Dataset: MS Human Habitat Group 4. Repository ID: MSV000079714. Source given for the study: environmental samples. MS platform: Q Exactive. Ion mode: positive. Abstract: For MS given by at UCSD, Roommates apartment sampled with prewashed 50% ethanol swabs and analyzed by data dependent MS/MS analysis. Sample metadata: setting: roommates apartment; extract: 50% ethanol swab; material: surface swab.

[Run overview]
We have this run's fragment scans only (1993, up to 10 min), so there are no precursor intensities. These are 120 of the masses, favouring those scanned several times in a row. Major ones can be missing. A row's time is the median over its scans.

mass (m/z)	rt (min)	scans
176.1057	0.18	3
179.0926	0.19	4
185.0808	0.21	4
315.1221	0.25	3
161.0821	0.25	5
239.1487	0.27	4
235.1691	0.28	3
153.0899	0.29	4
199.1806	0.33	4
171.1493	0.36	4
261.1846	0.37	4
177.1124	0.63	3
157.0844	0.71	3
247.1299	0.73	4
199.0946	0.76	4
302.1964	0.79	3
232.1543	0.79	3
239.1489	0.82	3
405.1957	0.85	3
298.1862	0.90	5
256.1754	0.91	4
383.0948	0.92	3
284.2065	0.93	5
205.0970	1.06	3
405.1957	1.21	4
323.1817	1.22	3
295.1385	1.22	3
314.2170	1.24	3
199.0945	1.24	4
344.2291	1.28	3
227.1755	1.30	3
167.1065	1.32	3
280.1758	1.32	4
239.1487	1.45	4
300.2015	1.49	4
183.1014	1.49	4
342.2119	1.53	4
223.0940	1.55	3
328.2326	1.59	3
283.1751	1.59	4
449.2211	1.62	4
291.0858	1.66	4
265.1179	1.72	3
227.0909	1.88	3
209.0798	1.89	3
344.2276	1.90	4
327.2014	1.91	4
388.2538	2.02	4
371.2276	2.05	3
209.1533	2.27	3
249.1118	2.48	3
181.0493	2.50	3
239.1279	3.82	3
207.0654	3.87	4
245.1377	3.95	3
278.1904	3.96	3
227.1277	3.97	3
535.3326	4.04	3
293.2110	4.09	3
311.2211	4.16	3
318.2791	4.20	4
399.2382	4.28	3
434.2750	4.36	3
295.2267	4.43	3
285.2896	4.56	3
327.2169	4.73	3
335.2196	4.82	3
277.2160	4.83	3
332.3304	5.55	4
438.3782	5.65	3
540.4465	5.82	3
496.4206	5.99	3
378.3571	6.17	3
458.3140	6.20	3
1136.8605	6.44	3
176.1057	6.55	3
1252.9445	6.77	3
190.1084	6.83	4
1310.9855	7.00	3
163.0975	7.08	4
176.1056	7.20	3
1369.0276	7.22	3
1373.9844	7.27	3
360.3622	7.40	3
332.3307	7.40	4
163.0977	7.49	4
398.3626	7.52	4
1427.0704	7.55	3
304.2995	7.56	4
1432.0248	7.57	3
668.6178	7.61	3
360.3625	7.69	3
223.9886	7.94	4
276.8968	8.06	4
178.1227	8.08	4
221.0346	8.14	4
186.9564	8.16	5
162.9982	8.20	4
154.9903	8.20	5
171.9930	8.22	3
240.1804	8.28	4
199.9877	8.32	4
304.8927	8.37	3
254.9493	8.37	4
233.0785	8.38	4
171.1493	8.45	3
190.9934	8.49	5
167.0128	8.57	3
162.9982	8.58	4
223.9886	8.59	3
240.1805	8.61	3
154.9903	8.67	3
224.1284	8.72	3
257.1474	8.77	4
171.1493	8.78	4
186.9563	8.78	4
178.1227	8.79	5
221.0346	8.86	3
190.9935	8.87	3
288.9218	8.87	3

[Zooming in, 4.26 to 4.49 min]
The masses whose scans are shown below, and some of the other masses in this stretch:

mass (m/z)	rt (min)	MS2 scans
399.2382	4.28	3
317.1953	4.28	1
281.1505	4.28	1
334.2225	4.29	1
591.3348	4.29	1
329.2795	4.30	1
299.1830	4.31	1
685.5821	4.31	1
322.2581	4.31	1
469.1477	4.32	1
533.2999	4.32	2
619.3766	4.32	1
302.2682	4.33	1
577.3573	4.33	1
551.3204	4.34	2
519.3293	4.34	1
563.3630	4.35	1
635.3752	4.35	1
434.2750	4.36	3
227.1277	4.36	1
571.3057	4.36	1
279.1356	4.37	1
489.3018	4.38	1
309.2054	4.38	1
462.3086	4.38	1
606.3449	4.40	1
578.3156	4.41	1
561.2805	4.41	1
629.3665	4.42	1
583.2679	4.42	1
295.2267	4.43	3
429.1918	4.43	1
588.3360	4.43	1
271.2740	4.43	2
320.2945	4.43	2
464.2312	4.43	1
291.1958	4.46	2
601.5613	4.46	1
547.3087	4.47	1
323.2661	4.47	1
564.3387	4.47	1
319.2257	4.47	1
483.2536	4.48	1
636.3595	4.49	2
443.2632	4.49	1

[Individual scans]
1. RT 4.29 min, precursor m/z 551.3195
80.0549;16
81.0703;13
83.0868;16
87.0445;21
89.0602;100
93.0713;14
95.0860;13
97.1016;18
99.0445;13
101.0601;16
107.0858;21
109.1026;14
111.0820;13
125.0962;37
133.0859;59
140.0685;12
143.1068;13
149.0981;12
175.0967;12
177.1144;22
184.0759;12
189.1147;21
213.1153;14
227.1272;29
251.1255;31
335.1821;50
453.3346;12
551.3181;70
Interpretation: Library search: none. No formula scored well. Low-mass fragments fit 143.1068 C8H15O2+, 107.0858 C8H11+, 101.0601 C5H9O2+, 99.0445 C5H7O2+, 97.1016 C7H13+, 95.0860 C7H11+, 89.0602 C4H9O2+, 87.0445 C4H7O2+, 81.0703 C6H9+.

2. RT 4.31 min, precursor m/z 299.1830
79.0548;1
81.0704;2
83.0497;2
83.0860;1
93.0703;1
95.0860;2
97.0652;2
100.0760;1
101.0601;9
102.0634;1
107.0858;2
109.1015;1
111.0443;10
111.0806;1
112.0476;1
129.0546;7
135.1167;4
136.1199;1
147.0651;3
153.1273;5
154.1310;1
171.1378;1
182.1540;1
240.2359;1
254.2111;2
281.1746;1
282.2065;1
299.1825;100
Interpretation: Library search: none. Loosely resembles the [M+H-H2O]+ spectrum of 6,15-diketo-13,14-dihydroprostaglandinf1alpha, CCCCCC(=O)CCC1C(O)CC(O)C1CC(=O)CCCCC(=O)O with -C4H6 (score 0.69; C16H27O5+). Tentative formulas, best first: C14H28NaO5+ 0.20. Low-mass fragments fit 135.1167 C10H15+, 109.1015 C8H13+, 107.0858 C8H11+, 101.0601 C5H9O2+, 100.0760 C5H10NO+, 97.0652 C6H9O+, 95.0860 C7H11+, 93.0703 C7H9+, 83.0860 C6H11+, 83.0497 C5H7O+, 81.0704 C6H9+, 79.0548 C6H7+.

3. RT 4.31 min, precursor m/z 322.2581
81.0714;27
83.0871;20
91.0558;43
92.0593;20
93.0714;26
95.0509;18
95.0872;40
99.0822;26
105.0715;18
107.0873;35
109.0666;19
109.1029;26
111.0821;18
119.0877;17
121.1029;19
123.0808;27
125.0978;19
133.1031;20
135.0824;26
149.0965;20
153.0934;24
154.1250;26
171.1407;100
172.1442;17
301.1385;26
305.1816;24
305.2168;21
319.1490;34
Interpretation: Tentative composition C16H36NO5+. This spectrum alone may not be enough to confirm it. Much of the strong signal is not assigned to this ion.

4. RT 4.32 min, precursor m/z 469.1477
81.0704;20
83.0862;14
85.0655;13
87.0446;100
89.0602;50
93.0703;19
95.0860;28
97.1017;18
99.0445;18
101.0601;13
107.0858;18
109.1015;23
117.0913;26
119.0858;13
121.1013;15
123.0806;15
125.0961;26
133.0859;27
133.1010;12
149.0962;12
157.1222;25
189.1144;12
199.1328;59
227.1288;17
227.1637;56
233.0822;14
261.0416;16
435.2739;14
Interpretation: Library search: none. Tentative formulas, best first: C25H25O9+ 0.69; C17H29N2O11S+ 0.11. Under C25H25O9+: fragments: 233.0822 C13H13O4+, 157.1222 C9H17O2+, 149.0962 C10H13O+, 125.0961 C8H13O+, 123.0806 C8H11O+, 121.1013 C9H13+, 119.0858 C9H11+, 117.0913 C6H13O2+, 109.1015 C8H13+, 107.0858 C8H11+, 101.0601 C5H9O2+, 99.0445 C5H7O2+, 97.1017 C7H13+, 95.0860 C7H11+, 93.0703 C7H9+, 89.0602 C4H9O2+, 87.0446 C4H7O2+, 85.0655 C5H9O+, 83.0862 C6H11+, 81.0704 C6H9+.

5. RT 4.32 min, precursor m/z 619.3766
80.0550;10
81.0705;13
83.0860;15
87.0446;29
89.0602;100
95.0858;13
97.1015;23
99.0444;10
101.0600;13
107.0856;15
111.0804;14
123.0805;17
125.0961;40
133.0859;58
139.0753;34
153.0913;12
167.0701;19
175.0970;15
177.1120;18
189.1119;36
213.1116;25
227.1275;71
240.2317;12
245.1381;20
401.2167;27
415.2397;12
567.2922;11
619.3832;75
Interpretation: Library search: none. No formula scored well. Low-mass fragments fit 107.0856 C8H11+, 101.0600 C5H9O2+, 99.0444 C5H7O2+, 97.1015 C7H13+, 95.0858 C7H11+, 89.0602 C4H9O2+, 87.0446 C4H7O2+, 83.0860 C6H11+, 81.0705 C6H9+.

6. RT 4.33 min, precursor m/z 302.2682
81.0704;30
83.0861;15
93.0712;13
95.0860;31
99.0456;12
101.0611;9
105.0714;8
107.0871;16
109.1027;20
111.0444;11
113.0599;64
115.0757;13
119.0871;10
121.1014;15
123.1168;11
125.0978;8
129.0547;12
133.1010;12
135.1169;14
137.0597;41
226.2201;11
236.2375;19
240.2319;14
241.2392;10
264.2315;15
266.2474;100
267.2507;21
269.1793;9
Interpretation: C17H36NO3+; most likely C17H35NO3 as [M+H]+. No structure assigned. (p = 0.74).
Peak assignments:
266.2474: C17H32NO+ (loss of 2 H2O)
240.2319: C15H30NO+ (loss of C2H6O2)
236.2375: C16H30N+
135.1169: C10H15+
129.0547: C6H9O3+
123.1168: C9H15+
121.1014: C9H13+
115.0757: C6H11O2+ (loss of C11H25NO)
113.0599: C6H9O2+
111.0444: C6H7O2+
95.0860: C7H11+
83.0861: C6H11+
81.0704: C6H9+

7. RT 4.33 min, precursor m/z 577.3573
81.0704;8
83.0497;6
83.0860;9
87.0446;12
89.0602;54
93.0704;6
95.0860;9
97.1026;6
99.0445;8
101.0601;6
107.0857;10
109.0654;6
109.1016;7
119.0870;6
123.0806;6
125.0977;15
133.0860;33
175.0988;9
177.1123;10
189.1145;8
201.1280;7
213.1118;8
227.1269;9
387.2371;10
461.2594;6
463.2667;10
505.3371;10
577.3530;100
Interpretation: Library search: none. Tentative formulas, best first: C29H53O11+ 0.66. The first would be C29H52O11 as [M+H]+. Under C29H53O11+: assigned product ions: 505.3371 C26H49O9+, 463.2667 C26H39O7+, 387.2371 C20H35O7+, 227.1269 C12H19O4+, 213.1118 C11H17O4+, 201.1280 C14H17O+, 123.0806 C8H11O+, 109.1016 C8H13+, 109.0654 C7H9O+, 107.0857 C8H11+, 101.0601 C5H9O2+, 99.0445 C5H7O2+, 95.0860 C7H11+, 93.0704 C7H9+, 89.0602 C4H9O2+, 87.0446 C4H7O2+, 83.0860 C6H11+, 83.0497 C5H7O+, 81.0704 C6H9+.

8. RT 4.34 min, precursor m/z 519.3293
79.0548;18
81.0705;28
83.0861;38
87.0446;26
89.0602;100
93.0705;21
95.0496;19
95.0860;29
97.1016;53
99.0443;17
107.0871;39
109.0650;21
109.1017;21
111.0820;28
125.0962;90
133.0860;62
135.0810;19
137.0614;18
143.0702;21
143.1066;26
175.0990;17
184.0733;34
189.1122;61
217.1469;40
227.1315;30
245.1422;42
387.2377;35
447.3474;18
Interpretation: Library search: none. No formula scored well. Low-mass fragments fit 135.0810 C9H11O+, 125.0962 C8H13O+, 109.1017 C8H13+, 109.0650 C7H9O+, 99.0443 C5H7O2+, 97.1016 C7H13+, 95.0860 C7H11+, 95.0496 C6H7O+, 93.0705 C7H9+, 89.0602 C4H9O2+, 87.0446 C4H7O2+, 83.0861 C6H11+, 81.0705 C6H9+, 79.0548 C6H7+.

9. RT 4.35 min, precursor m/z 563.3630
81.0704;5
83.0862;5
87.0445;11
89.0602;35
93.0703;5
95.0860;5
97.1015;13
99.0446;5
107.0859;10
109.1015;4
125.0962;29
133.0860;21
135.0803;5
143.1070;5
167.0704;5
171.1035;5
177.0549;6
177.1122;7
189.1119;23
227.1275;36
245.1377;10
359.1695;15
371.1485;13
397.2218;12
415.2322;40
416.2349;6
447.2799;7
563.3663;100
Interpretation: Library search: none. No formula scored well. Low-mass fragments fit 143.1070 C8H15O2+, 125.0962 C8H13O+, 109.1015 C8H13+, 107.0859 C8H11+, 99.0446 C5H7O2+, 97.1015 C7H13+, 95.0860 C7H11+, 93.0703 C7H9+, 89.0602 C4H9O2+, 87.0445 C4H7O2+, 83.0862 C6H11+, 81.0704 C6H9+.

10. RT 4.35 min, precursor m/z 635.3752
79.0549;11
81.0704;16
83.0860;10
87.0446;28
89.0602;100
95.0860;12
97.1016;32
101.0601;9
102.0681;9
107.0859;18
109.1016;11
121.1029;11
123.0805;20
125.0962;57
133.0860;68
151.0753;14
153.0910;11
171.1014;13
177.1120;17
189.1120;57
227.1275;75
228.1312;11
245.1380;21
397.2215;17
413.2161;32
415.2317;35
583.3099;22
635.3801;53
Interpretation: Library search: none. Tentative formulas, best first: C35H55O10+ 0.14. Low-mass fragments fit 125.0962 C8H13O+, 123.0805 C8H11O+, 109.1016 C8H13+, 107.0859 C8H11+, 101.0601 C5H9O2+, 97.1016 C7H13+, 95.0860 C7H11+, 89.0602 C4H9O2+, 87.0446 C4H7O2+, 83.0860 C6H11+, 81.0704 C6H9+, 79.0549 C6H7+.

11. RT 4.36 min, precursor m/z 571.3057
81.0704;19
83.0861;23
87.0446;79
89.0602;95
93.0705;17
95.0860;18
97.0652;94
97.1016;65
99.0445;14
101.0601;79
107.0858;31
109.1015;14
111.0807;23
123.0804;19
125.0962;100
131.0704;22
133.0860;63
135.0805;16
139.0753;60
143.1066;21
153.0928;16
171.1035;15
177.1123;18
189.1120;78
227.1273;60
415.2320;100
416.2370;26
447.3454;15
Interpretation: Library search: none. No formula scored well. Low-mass fragments fit 135.0805 C9H11O+, 131.0704 C6H11O3+, 125.0962 C8H13O+, 111.0807 C7H11O+, 109.1015 C8H13+, 107.0858 C8H11+, 101.0601 C5H9O2+, 99.0445 C5H7O2+, 97.1016 C7H13+, 97.0652 C6H9O+, 95.0860 C7H11+, 93.0705 C7H9+, 89.0602 C4H9O2+, 87.0446 C4H7O2+, 83.0861 C6H11+, 81.0704 C6H9+.

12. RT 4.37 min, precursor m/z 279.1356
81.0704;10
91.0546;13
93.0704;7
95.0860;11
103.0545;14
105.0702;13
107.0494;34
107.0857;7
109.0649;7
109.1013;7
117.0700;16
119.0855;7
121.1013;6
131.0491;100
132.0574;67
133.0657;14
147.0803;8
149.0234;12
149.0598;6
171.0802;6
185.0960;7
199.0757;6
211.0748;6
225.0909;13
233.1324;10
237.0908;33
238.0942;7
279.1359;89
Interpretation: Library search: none. Tentative formulas, best first: C11H23N2O4S+ 0.44; C12H24O5P+ 0.34. Low-mass fragments fit 121.1013 C9H13+, 119.0855 C9H11+, 117.0700 C9H9+, 109.1013 C8H13+, 109.0649 C7H9O+, 107.0857 C8H11+, 107.0494 C7H7O+, 105.0702 C8H9+, 103.0545 C8H7+, 95.0860 C7H11+, 93.0704 C7H9+, 91.0546 C7H7+, 81.0704 C6H9+.

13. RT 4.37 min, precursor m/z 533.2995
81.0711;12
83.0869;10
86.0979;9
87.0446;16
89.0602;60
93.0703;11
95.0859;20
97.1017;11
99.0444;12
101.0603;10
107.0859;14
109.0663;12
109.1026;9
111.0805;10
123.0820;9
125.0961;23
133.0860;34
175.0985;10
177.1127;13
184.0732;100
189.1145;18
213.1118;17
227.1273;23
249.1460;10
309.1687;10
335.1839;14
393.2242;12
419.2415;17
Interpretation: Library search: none. No formula scored well. Low-mass fragments fit 111.0805 C7H11O+, 107.0859 C8H11+, 101.0603 C5H9O2+, 99.0444 C5H7O2+, 97.1017 C7H13+, 95.0859 C7H11+, 93.0703 C7H9+, 89.0602 C4H9O2+, 87.0446 C4H7O2+.

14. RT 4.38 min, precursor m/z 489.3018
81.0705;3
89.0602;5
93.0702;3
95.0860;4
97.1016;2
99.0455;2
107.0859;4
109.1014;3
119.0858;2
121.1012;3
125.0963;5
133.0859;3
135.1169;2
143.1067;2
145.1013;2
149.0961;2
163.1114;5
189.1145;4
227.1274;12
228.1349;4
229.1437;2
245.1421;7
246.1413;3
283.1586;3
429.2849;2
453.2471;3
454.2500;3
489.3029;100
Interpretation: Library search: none. No formula scored well. Low-mass fragments fit 145.1013 C11H13+, 135.1169 C10H15+, 125.0963 C8H13O+, 121.1012 C9H13+, 119.0858 C9H11+, 109.1014 C8H13+, 107.0859 C8H11+, 97.1016 C7H13+, 95.0860 C7H11+, 93.0702 C7H9+, 89.0602 C4H9O2+, 81.0705 C6H9+.

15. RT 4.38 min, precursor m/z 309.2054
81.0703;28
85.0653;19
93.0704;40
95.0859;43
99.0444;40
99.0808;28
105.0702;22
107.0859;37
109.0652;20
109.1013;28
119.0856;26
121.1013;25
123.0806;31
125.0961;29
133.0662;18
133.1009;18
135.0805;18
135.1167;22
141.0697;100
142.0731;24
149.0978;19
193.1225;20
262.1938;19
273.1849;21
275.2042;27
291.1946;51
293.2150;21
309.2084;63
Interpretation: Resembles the [M+H-H2O]+ spectrum of FA 18:3;O2 (m/z 293.2111); the precursor differs by +O. That gives C18H29O4+. The formula is firmer than the structure.
Peak assignments:
309.2084: precursor
291.1946: C18H27O3+ (loss of H2O)
193.1225: C12H17O2+ (loss of C6H12O2)
135.1167: C10H15+ (loss of C8H14O4)
135.0805: C9H11O+ (loss of C9H18O3)
125.0961: C8H13O+ (loss of C10H16O3)
123.0806: C8H11O+ (loss of C10H18O3)
121.1013: C9H13+ (loss of C9H16O4)
119.0856: C9H11+ (loss of C9H18O4)
109.1013: C8H13+
109.0652: C7H9O+
107.0859: C8H11+
105.0702: C8H9+
99.0808: C6H11O+
99.0444: C5H7O2+
95.0859: C7H11+
93.0704: C7H9+
85.0653: C5H9O+
81.0703: C6H9+

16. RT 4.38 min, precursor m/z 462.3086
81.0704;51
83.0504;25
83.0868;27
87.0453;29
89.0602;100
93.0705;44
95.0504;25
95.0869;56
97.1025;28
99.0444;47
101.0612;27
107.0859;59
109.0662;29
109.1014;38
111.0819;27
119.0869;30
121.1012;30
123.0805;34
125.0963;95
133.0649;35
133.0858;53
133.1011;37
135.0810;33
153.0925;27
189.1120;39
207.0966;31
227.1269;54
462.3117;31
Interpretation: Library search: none. No formula scored well. Low-mass fragments fit 135.0810 C9H11O+, 125.0963 C8H13O+, 121.1012 C9H13+, 109.1014 C8H13+, 107.0859 C8H11+, 99.0444 C5H7O2+, 93.0705 C7H9+, 89.0602 C4H9O2+, 81.0704 C6H9+.

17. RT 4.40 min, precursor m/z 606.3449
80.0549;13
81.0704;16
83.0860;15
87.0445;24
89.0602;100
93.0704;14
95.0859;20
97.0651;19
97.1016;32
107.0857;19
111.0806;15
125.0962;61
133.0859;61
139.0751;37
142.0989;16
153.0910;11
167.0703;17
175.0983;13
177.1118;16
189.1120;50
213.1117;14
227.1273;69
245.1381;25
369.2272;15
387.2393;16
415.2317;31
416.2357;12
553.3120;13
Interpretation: Tentative composition C29H52NO12+.
Peak assignments:
415.2317: C21H35O8+ (loss of C8H17NO4)
387.2393: C20H35O7+
369.2272: C20H33O6+
245.1381: C12H21O5+
227.1273: C12H19O4+
213.1117: C11H17O4+
189.1120: C9H17O4+
175.0983: C11H13NO+•
167.0703: C9H11O3+
153.0910: C9H13O2+
139.0751: C8H11O2+
125.0962: C8H13O+
111.0806: C7H11O+
107.0857: C8H11+
97.1016: C7H13+
97.0651: C6H9O+
95.0859: C7H11+
93.0704: C7H9+
89.0602: C4H9O2+
87.0445: C4H7O2+
83.0860: C6H11+
81.0704: C6H9+

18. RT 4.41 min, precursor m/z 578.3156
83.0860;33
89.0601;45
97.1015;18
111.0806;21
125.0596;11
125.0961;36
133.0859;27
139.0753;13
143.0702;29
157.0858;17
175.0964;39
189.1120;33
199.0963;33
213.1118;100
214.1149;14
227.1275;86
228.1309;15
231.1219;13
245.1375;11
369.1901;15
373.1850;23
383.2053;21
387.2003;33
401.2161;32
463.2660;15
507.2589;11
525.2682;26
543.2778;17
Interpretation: Tentative composition C27H48NO12+.
Peak assignments:
543.2778: C27H43O11+ (loss of H2O + NH3)
525.2682: C27H41O10+ (loss of 2 H2O + NH3)
507.2589: C27H39O9+
401.2161: C20H33O8+ (loss of C7H15NO4)
387.2003: C19H31O8+ (loss of C8H17NO4)
383.2053: C20H31O7+ (loss of C7H17NO5)
373.1850: C18H29O8+
369.1901: C19H29O7+
245.1375: C12H21O5+
231.1219: C11H19O5+
227.1275: C12H19O4+
213.1118: C11H17O4+
199.0963: C10H15O4+
189.1120: C9H17O4+
175.0964: C8H15O4+
157.0858: C8H13O3+
143.0702: C7H11O3+
139.0753: C8H11O2+
125.0961: C8H13O+
125.0596: C7H9O2+
111.0806: C7H11O+
97.1015: C7H13+
89.0601: C4H9O2+
83.0860: C6H11+

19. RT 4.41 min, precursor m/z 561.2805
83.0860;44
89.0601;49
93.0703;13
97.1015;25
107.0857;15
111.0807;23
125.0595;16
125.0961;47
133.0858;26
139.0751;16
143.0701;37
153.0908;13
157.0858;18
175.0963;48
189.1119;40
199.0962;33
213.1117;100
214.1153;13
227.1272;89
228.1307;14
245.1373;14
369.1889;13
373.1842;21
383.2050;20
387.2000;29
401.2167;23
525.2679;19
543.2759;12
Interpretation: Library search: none. Tentative formulas, best first: C27H46O10P+ 0.48; C29H41N2O9+ 0.10. Low-mass fragments fit 111.0807 C7H11O+, 107.0857 C8H11+, 97.1015 C7H13+, 93.0703 C7H9+, 89.0601 C4H9O2+, 83.0860 C6H11+.

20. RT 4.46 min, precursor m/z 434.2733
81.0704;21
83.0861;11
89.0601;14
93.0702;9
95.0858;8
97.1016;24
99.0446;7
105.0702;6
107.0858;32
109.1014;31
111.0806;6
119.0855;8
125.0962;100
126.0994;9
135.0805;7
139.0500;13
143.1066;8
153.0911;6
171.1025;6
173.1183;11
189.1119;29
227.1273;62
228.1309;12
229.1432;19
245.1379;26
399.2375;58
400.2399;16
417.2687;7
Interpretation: C21H40NO8+; most likely C21H36O8 as [M+NH4]+. No structure assigned. (p = 0.97).
Peak assignments:
399.2375: C21H35O7+ (loss of H2O + NH3)
245.1379: C12H21O5+ (loss of C9H19NO3)
229.1432: C12H21O4+
227.1273: C12H19O4+
189.1119: C9H17O4+
173.1183: C9H17O3+
171.1025: C9H15O3+
153.0911: C9H13O2+
143.1066: C8H15O2+
135.0805: C9H11O+
125.0962: C8H13O+
119.0855: C9H11+
111.0806: C7H11O+
109.1014: C8H13+
107.0858: C8H11+
105.0702: C8H9+
99.0446: C5H7O2+
97.1016: C7H13+
95.0858: C7H11+
93.0702: C7H9+
89.0601: C4H9O2+
83.0861: C6H11+
81.0704: C6H9+

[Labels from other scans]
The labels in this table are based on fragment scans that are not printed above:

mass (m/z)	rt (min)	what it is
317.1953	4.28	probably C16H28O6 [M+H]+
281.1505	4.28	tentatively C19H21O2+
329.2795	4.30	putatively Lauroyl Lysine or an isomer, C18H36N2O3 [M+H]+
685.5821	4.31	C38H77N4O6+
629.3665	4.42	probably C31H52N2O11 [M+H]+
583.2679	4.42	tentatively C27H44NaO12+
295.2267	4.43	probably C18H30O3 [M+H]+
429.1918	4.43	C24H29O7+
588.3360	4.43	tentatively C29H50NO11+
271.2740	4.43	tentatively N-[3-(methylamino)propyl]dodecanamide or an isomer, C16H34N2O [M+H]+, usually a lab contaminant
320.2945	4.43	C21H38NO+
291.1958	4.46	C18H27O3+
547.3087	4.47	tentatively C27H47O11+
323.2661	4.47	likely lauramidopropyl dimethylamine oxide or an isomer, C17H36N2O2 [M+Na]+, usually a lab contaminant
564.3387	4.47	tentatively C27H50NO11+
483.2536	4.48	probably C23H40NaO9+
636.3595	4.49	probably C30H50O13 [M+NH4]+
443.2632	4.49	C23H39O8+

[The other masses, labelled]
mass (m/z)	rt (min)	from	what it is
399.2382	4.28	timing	probably [M+H-H2O]+ of the molecule that gives 434.2750 (C21H36O8)
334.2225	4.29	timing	probably [M+NH4]+ of the molecule that gives 317.1953 (C16H28O6)
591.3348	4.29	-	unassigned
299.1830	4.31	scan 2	unassigned
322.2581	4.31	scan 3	tentatively C16H36NO5+ (the spectrum may be mixed)
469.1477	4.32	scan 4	unassigned
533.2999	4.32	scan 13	unassigned
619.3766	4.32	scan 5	unassigned
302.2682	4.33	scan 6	probably C17H35NO3 [M+H]+
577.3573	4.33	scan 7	unassigned
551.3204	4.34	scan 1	unassigned
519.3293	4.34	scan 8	unassigned
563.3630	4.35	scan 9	unassigned
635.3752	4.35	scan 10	unassigned
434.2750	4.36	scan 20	probably C21H36O8 [M+NH4]+
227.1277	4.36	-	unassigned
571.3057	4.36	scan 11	unassigned
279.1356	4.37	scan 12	unassigned
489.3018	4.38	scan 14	unassigned
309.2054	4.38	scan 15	C18H29O4+
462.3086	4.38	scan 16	unassigned
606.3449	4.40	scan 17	tentatively C29H52NO12+
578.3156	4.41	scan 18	tentatively C27H48NO12+
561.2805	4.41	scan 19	unassigned
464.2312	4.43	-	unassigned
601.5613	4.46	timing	probably [2M+H]+ of the molecule that gives 323.2661 (likely lauramidopropyl dimethylamine oxide or an isomer), usually a lab contaminant
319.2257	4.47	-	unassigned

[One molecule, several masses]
- At 4.28 min, 2 masses probably come from one molecule, C16H28O6: 317.1953 [M+H]+ and 334.2225 [M+NH4]+.
- At 4.36 min, 2 masses probably come from one molecule, C21H36O8: 434.2750 [M+NH4]+ and 399.2382 [M+H-H2O]+.
- At 4.47 min, 2 masses probably come from one molecule, likely lauramidopropyl dimethylamine oxide or an isomer (C17H36N2O2), usually a lab contaminant: 323.2661 [M+Na]+ and 601.5613 [2M+H]+.